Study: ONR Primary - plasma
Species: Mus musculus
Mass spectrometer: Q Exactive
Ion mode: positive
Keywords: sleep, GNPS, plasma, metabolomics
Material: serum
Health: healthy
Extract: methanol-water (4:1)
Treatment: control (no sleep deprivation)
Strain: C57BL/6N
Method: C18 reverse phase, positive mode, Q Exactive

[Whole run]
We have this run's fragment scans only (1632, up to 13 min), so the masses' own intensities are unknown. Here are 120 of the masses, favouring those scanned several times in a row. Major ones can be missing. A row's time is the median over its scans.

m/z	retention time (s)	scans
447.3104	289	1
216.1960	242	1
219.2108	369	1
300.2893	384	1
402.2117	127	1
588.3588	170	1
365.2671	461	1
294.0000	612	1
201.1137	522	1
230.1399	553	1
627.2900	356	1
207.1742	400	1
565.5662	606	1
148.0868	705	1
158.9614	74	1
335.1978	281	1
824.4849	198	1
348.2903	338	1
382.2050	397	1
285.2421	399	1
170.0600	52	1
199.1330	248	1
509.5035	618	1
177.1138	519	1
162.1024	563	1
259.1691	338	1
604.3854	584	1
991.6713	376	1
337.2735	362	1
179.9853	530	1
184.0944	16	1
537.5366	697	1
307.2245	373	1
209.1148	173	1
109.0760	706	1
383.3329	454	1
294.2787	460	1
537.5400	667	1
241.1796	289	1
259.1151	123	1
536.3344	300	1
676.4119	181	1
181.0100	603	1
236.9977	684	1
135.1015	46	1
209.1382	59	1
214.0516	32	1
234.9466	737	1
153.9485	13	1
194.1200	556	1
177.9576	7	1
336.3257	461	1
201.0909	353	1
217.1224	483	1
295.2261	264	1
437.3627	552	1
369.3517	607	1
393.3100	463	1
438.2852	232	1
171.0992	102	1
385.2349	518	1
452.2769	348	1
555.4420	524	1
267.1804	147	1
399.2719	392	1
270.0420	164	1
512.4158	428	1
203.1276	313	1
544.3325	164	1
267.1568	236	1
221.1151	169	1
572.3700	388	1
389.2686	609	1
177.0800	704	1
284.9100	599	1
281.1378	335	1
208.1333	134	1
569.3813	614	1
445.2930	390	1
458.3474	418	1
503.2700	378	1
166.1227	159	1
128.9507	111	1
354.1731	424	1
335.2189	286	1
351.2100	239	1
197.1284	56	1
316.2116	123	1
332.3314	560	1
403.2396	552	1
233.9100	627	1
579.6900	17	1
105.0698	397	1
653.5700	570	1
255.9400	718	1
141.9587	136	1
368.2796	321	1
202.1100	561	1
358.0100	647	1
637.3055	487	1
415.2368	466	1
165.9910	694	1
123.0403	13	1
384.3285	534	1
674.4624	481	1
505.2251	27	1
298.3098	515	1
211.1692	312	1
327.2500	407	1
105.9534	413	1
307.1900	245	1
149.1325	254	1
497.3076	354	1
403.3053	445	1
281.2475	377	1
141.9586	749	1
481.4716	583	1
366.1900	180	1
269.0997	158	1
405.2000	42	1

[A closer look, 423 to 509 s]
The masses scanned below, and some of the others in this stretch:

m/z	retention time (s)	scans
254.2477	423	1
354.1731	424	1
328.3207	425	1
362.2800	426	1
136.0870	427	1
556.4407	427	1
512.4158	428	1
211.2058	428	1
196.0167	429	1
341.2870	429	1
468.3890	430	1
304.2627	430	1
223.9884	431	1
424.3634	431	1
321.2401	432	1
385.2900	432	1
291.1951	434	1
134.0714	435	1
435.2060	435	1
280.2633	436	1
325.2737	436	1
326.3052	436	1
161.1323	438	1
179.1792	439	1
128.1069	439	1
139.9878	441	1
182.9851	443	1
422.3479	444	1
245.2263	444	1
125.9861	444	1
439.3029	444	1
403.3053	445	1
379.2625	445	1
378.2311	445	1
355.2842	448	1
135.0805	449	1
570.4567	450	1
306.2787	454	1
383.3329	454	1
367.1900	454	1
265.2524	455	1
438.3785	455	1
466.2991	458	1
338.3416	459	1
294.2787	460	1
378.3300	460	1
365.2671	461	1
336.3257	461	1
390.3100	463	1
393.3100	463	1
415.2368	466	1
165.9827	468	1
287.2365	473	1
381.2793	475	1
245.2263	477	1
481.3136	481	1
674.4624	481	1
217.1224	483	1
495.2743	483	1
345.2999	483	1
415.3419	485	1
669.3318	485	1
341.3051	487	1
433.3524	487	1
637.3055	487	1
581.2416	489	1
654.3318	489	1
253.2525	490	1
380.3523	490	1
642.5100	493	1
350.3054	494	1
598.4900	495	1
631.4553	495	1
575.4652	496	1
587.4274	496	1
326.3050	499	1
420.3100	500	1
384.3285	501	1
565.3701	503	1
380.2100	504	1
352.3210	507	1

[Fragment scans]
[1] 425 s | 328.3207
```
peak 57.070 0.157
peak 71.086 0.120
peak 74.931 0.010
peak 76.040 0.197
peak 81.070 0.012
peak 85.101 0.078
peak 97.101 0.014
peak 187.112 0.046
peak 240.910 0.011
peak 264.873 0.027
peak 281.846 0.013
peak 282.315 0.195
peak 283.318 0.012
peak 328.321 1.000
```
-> C20H42NO2+; most likely C20H41NO2 as [M+H]+. No structure assigned. Likely class: Carboxylic acids and derivatives.
Assigned peaks: m/z 328.321 C20H42NO2+ (precursor); m/z 282.315 C19H40N+ (loss of CH2O2); m/z 97.101 C7H13+; m/z 85.101 C6H13+; m/z 81.070 C6H9+; m/z 76.040 C2H6NO2+; m/z 71.086 C5H11+; m/z 57.070 C4H9+
Ranked candidates for C20H41NO2 [M+H]+: 2-(octadecylamino)acetic acid, CCCCCCCCCCCCCCCCCCNCC(=O)O: 0.21; other: 0.79

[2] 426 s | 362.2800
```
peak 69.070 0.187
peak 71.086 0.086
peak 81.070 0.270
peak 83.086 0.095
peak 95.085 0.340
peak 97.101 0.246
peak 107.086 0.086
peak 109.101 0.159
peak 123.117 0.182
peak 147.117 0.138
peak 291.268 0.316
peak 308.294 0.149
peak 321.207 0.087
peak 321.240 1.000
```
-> Fragments with one fitting formula: 147.117 C11H15+, 123.117 C9H15+, 109.101 C8H13+, 107.086 C8H11+, 97.101 C7H13+, 95.085 C7H11+, 83.086 C6H11+, 81.070 C6H9+, 71.086 C5H11+, 69.070 C5H9+.

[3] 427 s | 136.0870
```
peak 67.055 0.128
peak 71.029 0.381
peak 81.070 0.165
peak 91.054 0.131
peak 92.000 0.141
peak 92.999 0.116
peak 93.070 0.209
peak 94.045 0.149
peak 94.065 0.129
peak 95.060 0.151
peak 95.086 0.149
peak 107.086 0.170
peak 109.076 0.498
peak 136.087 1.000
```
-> The ion is C7H10N3+.

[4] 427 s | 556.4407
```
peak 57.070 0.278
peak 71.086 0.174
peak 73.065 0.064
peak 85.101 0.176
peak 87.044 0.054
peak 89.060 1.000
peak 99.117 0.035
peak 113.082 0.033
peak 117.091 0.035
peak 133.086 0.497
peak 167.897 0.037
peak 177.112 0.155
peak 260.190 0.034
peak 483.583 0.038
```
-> Likely Octaethylene glycol monododecyl ether, CCCCCCCCCCCCOCCOCCOCCOCCOCCOCCOCCOCCO or a close isomer (C28H58O9, [M+NH4]+). Likely class: Organooxygen compounds.
Assigned peaks: m/z 177.112 C8H17O4+; m/z 133.086 C6H13O3+; m/z 89.060 C4H9O2+; m/z 87.044 C4H7O2+; m/z 85.101 C6H13+; m/z 73.065 C4H9O+; m/z 71.086 C5H11+; m/z 57.070 C4H9+

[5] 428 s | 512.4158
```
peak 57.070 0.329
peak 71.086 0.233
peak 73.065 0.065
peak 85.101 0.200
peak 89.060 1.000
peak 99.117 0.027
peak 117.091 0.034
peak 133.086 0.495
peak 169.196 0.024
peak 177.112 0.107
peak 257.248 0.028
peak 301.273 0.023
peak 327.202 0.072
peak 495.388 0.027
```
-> Tentatively Dodecylheptaglycol, CCCCCCCCCCCCOCCOCCOCCOCCOCCOCCOCCO or a related isomer (C26H54O8, [M+NH4]+).
Assigned peaks: m/z 327.202 C14H31O8+; m/z 177.112 C8H17O4+; m/z 133.086 C6H13O3+; m/z 89.060 C4H9O2+; m/z 85.101 C6H13+; m/z 73.065 C4H9O+; m/z 71.086 C5H11+; m/z 57.070 C4H9+

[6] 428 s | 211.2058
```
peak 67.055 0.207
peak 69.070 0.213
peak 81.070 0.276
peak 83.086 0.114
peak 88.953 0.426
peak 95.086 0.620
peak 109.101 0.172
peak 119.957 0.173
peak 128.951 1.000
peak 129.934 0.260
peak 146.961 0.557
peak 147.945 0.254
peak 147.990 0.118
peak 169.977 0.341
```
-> The ion is C14H27O+. This scan alone may not settle the call. Some main peaks are unassigned, so the spectrum may be mixed.

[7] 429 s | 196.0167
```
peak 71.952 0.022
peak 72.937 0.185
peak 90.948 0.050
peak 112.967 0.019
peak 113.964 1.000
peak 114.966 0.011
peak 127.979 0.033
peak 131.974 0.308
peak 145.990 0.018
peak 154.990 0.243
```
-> Likely inorganic or metal-containing ion.

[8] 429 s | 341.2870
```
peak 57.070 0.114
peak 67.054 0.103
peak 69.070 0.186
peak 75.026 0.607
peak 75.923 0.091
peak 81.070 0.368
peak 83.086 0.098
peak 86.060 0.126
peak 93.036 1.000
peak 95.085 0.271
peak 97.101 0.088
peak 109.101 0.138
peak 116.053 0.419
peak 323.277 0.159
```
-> Losses from the precursor: H2O to 323.277. Fragments with one fitting formula: 109.101 C8H13+, 97.101 C7H13+, 95.085 C7H11+, 86.060 C4H8NO+, 83.086 C6H11+, 81.070 C6H9+, 69.070 C5H9+, 67.054 C5H7+, 57.070 C4H9+.

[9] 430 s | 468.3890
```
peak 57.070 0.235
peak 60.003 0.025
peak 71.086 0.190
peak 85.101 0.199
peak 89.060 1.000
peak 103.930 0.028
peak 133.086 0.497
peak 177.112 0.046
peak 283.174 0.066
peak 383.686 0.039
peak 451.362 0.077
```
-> Tentatively Hexaethylene glycol monododecyl ether, CCCCCCCCCCCCOCCOCCOCCOCCOCCOCCO or a related isomer (C24H50O7, [M+NH4]+). Likely class: Organooxygen compounds.
Assigned peaks: m/z 451.362 C24H51O7+ (loss of NH3); m/z 283.174 C12H27O7+; m/z 85.101 C6H13+; m/z 71.086 C5H11+; m/z 57.070 C4H9+

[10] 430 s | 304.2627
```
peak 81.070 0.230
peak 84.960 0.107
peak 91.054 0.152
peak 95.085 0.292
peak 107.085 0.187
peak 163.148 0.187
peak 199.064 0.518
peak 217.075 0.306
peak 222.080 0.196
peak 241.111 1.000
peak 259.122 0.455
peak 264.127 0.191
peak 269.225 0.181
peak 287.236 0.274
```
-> Tentative composition C20H34NO+. This scan alone may not settle the call. Some main peaks are unassigned, so the spectrum may be mixed.

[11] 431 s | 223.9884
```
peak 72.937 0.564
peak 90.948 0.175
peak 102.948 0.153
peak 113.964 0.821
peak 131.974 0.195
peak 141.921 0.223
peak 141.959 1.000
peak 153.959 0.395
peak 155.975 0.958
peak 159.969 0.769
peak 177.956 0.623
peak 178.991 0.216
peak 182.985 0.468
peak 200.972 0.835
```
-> Likely inorganic or metal-containing ion.

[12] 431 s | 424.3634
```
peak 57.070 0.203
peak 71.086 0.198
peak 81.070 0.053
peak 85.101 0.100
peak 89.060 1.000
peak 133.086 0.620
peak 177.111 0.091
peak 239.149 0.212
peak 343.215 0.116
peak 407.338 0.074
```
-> Tentatively Laureth-5, CCCCCCCCCCCCOCCOCCOCCOCCOCCO or a related isomer (C22H46O6, [M+NH4]+). Likely class: Organooxygen compounds.
Assigned peaks: m/z 407.338 C22H47O6+ (loss of NH3); m/z 239.149 C10H23O6+; m/z 85.101 C6H13+; m/z 81.070 C6H9+; m/z 71.086 C5H11+; m/z 57.070 C4H9+

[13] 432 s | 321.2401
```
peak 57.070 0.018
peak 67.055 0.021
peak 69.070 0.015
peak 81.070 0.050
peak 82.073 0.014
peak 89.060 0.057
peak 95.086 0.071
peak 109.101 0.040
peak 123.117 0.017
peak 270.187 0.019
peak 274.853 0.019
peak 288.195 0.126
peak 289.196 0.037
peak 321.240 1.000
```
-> C18H34NaO3+; most likely C18H34O3 as [M+Na]+. No structure assigned. Likely class: Fatty Acyls. Another ion of the same compound would help confirm this.
Assigned peaks: m/z 321.240 C18H34NaO3+ (precursor); m/z 123.117 C9H15+; m/z 109.101 C8H13+; m/z 95.086 C7H11+; m/z 81.070 C6H9+; m/z 69.070 C5H9+; m/z 67.055 C5H7+; m/z 57.070 C4H9+

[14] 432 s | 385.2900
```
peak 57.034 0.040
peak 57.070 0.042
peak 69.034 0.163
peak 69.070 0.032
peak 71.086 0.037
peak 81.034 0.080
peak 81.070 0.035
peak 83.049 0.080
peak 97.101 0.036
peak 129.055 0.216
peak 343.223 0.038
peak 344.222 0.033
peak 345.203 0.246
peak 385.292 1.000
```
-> Fragments with one fitting formula: 129.055 C6H9O3+, 97.101 C7H13+, 83.049 C5H7O+, 81.070 C6H9+, 81.034 C5H5O+, 71.086 C5H11+, 69.070 C5H9+, 69.034 C4H5O+, 57.070 C4H9+, 57.034 C3H5O+.

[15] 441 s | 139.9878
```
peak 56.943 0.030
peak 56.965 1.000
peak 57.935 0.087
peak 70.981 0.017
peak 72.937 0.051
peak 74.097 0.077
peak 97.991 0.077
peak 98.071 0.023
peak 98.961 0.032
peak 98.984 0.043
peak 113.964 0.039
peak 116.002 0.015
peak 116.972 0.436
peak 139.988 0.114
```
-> Likely inorganic or metal-containing ion.

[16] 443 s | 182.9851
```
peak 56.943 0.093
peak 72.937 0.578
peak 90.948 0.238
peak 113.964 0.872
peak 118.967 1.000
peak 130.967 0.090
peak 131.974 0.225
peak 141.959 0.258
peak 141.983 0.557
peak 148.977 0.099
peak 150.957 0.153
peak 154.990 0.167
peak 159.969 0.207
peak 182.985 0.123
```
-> Likely inorganic or metal-containing ion.

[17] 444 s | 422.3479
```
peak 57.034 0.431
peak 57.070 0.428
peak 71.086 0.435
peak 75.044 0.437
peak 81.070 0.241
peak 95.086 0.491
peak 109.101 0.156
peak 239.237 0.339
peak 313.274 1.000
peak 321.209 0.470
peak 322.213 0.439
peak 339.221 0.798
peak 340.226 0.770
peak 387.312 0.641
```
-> Tentatively [3-(2,3-dihydroxypropoxy)-2-hydroxypropyl] hexadecanoate, CCCCCCCCCCCCCCCC(=O)OCC(O)COCC(O)CO or a related isomer (C22H44O6, [M+NH4]+). Likely class: Glycerolipids.
Assigned peaks: m/z 387.312 C22H43O5+ (loss of H2O + NH3); m/z 313.274 C19H37O3+; m/z 109.101 C8H13+; m/z 95.086 C7H11+; m/z 81.070 C6H9+; m/z 75.044 C3H7O2+; m/z 71.086 C5H11+; m/z 57.070 C4H9+; m/z 57.034 C3H5O+
Ranked candidates for C22H44O6 [M+NH4]+: [3-(2,3-dihydroxypropoxy)-2-hydroxypropyl] hexadecanoate, CCCCCCCCCCCCCCCC(=O)OCC(O)COCC(O)CO: 0.35; [2-(2,3-dihydroxypropoxy)-3-hydroxypropyl] hexadecanoate, CCCCCCCCCCCCCCCC(=O)OCC(CO)OCC(O)CO: 0.08; other: 0.57

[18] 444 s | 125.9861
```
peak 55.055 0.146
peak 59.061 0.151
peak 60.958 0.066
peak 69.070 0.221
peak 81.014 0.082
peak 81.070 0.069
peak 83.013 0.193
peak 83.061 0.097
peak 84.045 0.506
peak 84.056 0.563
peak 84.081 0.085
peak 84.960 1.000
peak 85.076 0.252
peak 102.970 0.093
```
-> Not annotated.

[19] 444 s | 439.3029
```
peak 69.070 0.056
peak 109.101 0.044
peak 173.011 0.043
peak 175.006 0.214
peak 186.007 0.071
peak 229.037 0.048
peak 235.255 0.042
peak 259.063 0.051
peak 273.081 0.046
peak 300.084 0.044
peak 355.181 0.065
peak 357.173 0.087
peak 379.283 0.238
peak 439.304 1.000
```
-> The ion is C23H44NaO6+. This scan alone may not settle the call.

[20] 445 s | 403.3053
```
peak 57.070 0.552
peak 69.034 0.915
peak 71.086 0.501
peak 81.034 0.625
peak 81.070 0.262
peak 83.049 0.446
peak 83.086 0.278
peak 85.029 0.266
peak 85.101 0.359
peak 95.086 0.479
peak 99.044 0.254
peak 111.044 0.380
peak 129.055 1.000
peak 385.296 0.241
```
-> Tentatively Span 40, CCCCCCCCCCCCCCCC(=O)OCC(O)C1OCC(O)C1O or a related isomer (C22H42O6, [M+H]+).
Assigned peaks: m/z 385.296 C22H41O5+ (loss of H2O); m/z 129.055 C6H9O3+; m/z 111.044 C6H7O2+; m/z 99.044 C5H7O2+; m/z 95.086 C7H11+; m/z 85.101 C6H13+; m/z 85.029 C4H5O2+; m/z 83.086 C6H11+; m/z 83.049 C5H7O+; m/z 81.070 C6H9+; m/z 81.034 C5H5O+; m/z 71.086 C5H11+; m/z 69.034 C4H5O+; m/z 57.070 C4H9+

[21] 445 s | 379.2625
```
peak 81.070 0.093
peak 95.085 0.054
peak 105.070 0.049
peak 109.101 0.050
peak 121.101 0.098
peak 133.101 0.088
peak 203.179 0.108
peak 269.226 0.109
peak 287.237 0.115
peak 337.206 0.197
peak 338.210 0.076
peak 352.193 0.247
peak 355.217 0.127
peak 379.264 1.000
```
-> Fragments with one fitting formula: 133.101 C10H13+, 121.101 C9H13+, 109.101 C8H13+, 105.070 C8H9+, 95.085 C7H11+, 81.070 C6H9+.

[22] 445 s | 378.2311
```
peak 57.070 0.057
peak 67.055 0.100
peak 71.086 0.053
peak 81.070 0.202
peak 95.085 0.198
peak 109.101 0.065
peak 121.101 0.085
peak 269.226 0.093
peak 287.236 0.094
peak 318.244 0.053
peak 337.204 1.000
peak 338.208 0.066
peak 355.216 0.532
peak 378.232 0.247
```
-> Fragments with one fitting formula: 121.101 C9H13+, 109.101 C8H13+, 95.085 C7H11+, 81.070 C6H9+, 71.086 C5H11+, 67.055 C5H7+, 57.070 C4H9+.

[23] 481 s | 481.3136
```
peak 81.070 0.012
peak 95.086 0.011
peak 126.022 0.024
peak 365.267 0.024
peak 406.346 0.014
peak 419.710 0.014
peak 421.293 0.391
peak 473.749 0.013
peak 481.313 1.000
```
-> C25H46NaO7+; most likely C25H46O7 as [M+Na]+. No structure assigned. Likely class: Fatty Acyls.
Assigned peaks: m/z 481.313 C25H46NaO7+ (precursor); m/z 421.293 C23H42NaO5+ (loss of C2H4O2); m/z 365.267 C20H38NaO4+
Ranked candidates for C25H46O7 [M+Na]+: CCCCCCCCCCCCCCCC(CC(=O)OC(CO)COC(C)=O)OC(C)=O: 0.10; other: 0.90

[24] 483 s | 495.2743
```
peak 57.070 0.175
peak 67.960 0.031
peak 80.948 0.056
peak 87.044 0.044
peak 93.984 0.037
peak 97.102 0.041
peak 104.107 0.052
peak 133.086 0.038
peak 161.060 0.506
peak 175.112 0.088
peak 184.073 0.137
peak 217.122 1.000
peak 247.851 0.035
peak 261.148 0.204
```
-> Tentative composition C30H39O6+.
Assigned peaks: m/z 261.148 C16H21O3+; m/z 217.122 C14H17O2+; m/z 175.112 C12H15O+; m/z 161.060 C10H9O2+; m/z 97.102 C7H13+; m/z 87.044 C4H7O2+; m/z 57.070 C4H9+

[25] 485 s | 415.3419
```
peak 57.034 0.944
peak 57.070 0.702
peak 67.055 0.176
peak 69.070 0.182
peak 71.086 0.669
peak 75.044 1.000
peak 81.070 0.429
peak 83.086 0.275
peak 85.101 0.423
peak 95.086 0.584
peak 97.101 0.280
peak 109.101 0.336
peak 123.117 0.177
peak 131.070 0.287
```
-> The ion is C24H47O5+. Likely class: Glycerolipids.
Assigned peaks: m/z 131.070 C6H11O3+; m/z 123.117 C9H15+; m/z 109.101 C8H13+; m/z 97.101 C7H13+; m/z 95.086 C7H11+; m/z 85.101 C6H13+; m/z 83.086 C6H11+; m/z 81.070 C6H9+; m/z 75.044 C3H7O2+; m/z 71.086 C5H11+; m/z 69.070 C5H9+; m/z 67.055 C5H7+; m/z 57.070 C4H9+; m/z 57.034 C3H5O+

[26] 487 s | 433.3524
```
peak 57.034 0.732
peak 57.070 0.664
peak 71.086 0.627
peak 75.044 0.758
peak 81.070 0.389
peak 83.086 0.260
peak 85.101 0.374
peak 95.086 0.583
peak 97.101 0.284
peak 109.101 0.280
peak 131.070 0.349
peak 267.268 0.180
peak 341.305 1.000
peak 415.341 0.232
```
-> Tentatively 3-(2,3-Dihydroxypropoxy)-2-hydroxypropyl stearate, CCCCCCCCCCCCCCCCCC(=O)OCC(O)COCC(O)CO or a related isomer (C24H48O6, [M+H]+). Likely class: Glycerolipids.
Assigned peaks: m/z 415.341 C24H47O5+ (loss of H2O); m/z 341.305 C21H41O3+ (loss of C3H8O3); m/z 267.268 C18H35O+; m/z 131.070 C6H11O3+; m/z 109.101 C8H13+; m/z 97.101 C7H13+; m/z 95.086 C7H11+; m/z 85.101 C6H13+; m/z 83.086 C6H11+; m/z 81.070 C6H9+; m/z 75.044 C3H7O2+; m/z 71.086 C5H11+; m/z 57.070 C4H9+; m/z 57.034 C3H5O+

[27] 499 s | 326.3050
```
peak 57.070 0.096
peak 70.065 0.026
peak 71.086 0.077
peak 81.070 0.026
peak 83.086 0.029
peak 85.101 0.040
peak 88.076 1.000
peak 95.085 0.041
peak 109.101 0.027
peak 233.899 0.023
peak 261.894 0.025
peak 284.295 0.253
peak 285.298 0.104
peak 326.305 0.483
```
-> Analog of Palmitoylethanolamide (CCCCCCCCCCCCCCCC(=O)NCCO); mass difference +26.0157, +C2H2. Formula C20H39NO2, [M+H]+. The link is tentative.
Assigned peaks: m/z 326.305 C20H40NO2+ (precursor); m/z 109.101 C8H13+; m/z 95.085 C7H11+; m/z 88.076 C4H10NO+; m/z 85.101 C6H13+; m/z 83.086 C6H11+; m/z 81.070 C6H9+; m/z 71.086 C5H11+; m/z 70.065 C4H8N+; m/z 57.070 C4H9+

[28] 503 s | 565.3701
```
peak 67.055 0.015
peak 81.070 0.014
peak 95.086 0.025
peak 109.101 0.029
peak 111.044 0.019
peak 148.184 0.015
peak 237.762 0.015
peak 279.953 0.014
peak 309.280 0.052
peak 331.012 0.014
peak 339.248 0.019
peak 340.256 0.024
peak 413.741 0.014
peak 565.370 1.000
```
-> C30H54NaO8+; most likely C30H54O8 as [M+Na]+. No structure assigned. Another ion of the same compound would help confirm this.
Assigned peaks: m/z 565.370 C30H54NaO8+ (precursor); m/z 309.280 C20H37O2+; m/z 111.044 C6H7O2+; m/z 109.101 C8H13+; m/z 95.086 C7H11+; m/z 81.070 C6H9+; m/z 67.055 C5H7+

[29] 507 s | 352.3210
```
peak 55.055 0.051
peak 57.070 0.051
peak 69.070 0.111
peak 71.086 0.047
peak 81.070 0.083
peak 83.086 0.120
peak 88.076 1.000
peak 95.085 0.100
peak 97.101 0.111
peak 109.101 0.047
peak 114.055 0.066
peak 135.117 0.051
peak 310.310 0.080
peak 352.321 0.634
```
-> C22H42NO2+; most likely C22H41NO2 as [M+H]+. No structure assigned.
Assigned peaks: m/z 352.321 C22H42NO2+ (precursor); m/z 310.310 C20H40NO+ (loss of C2H2O); m/z 135.117 C10H15+; m/z 114.055 C5H8NO2+; m/z 109.101 C8H13+; m/z 97.101 C7H13+; m/z 95.085 C7H11+; m/z 88.076 C4H10NO+; m/z 83.086 C6H11+; m/z 81.070 C6H9+; m/z 71.086 C5H11+; m/z 69.070 C5H9+; m/z 57.070 C4H9+; m/z 55.055 C4H7+
Ranked candidates for C22H41NO2 [M+H]+: 1-morpholin-4-yloctadec-9-en-1-one, CCCCCCCCC=CCCCCCCCC(=O)N1CCOCC1: 0.45; other: 0.55

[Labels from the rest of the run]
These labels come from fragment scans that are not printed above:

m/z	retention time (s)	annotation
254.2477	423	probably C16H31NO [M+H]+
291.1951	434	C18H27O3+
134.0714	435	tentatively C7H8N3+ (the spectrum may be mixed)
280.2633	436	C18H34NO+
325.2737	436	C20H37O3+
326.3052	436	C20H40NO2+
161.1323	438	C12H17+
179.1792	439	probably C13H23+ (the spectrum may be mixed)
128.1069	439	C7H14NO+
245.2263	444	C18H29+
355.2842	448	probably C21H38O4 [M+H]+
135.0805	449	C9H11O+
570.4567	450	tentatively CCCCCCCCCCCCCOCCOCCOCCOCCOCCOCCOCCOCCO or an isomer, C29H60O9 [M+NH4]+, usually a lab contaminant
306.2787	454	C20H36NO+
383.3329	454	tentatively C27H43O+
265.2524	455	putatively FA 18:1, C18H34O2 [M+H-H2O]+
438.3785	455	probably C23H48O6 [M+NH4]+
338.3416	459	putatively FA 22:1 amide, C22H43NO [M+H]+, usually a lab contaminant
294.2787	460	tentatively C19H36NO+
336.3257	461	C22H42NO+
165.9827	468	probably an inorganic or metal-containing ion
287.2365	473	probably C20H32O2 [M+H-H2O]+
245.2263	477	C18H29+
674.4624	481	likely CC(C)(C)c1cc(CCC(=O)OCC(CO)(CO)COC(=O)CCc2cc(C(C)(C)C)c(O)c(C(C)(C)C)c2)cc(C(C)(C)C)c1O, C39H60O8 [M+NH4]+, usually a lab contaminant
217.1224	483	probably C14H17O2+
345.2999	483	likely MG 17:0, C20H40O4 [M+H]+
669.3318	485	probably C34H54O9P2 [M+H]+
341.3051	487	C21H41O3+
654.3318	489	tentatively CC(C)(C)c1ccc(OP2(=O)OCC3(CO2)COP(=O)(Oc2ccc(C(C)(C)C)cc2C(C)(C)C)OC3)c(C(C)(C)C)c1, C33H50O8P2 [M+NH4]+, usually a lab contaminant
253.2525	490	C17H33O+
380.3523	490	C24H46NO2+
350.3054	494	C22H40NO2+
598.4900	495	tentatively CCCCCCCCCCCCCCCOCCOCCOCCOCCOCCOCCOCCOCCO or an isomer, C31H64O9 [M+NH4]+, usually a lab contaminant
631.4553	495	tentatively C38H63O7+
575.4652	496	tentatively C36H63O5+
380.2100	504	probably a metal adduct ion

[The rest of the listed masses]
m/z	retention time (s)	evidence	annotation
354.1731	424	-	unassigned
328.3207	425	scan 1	probably C20H41NO2 [M+H]+
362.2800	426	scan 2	unassigned
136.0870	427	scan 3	probably C7H10N3+
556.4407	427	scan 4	likely Octaethylene glycol monododecyl ether or an isomer, C28H58O9 [M+NH4]+, usually a lab contaminant
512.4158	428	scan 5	tentatively Dodecylheptaglycol or an isomer, C26H54O8 [M+NH4]+, usually a lab contaminant
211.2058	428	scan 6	probably C14H27O+ (the spectrum may be mixed)
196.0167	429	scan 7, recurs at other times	probably an inorganic or metal-containing ion (perhaps background, or a peak's tail)
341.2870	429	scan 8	unassigned
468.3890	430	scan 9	tentatively Hexaethylene glycol monododecyl ether or an isomer, C24H50O7 [M+NH4]+, usually a lab contaminant
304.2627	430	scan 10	tentatively C20H34NO+ (the spectrum may be mixed)
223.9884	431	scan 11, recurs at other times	probably an inorganic or metal-containing ion (perhaps background, or a peak's tail)
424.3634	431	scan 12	tentatively Laureth-5 or an isomer, C22H46O6 [M+NH4]+, usually a lab contaminant
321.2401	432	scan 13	probably C18H34O3 [M+Na]+
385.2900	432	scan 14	unassigned
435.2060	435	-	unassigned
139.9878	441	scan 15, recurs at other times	probably an inorganic or metal-containing ion (perhaps background, or a peak's tail)
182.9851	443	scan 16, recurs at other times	probably an inorganic or metal-containing ion (perhaps background, or a peak's tail)
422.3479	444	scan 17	tentatively [3-(2,3-dihydroxypropoxy)-2-hydroxypropyl] hexadecanoate or an isomer, C22H44O6 [M+NH4]+, usually a lab contaminant
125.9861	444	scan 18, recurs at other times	unassigned (perhaps background, or a peak's tail)
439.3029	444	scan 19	probably C23H44NaO6+
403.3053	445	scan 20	tentatively Span 40 or an isomer, C22H42O6 [M+H]+, usually a lab contaminant
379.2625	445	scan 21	unassigned
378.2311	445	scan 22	unassigned
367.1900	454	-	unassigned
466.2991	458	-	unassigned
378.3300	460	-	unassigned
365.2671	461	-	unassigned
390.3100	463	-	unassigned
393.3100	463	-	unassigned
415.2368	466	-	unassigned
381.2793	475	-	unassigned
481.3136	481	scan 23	probably C25H46O7 [M+Na]+
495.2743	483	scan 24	tentatively C30H39O6+
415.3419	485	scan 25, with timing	probably [M+H-H2O]+ of the molecule that gives 433.3524 (C24H48O6), usually a lab contaminant
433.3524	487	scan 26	tentatively 3-(2,3-Dihydroxypropoxy)-2-hydroxypropyl stearate or an isomer, C24H48O6 [M+H]+, usually a lab contaminant
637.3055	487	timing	probably [M+H]+ of the molecule that gives 654.3318 (C33H50O8P2), usually a lab contaminant
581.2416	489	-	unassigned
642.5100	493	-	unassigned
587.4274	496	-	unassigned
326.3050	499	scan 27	probably C20H39NO2 [M+H]+
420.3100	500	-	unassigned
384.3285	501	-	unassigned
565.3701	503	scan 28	probably C30H54O8 [M+Na]+
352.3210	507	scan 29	probably C22H41NO2 [M+H]+

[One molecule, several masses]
- At 487 s, 2 masses probably come from one molecule, tentatively 3-(2,3-Dihydroxypropoxy)-2-hydroxypropyl stearate or an isomer (C24H48O6), usually a lab contaminant: 433.3524 [M+H]+ and 415.3419 [M+H-H2O]+.
- At 489 s, 2 masses probably come from one molecule, tentatively CC(C)(C)c1ccc(OP2(=O)OCC3(CO2)COP(=O)(Oc2ccc(C(C)(C)C)cc2C(C)(C)C)OC3)c(C(C)(C)C)c1 (C33H50O8P2), usually a lab contaminant: 654.3318 [M+NH4]+ and 637.3055 [M+H]+.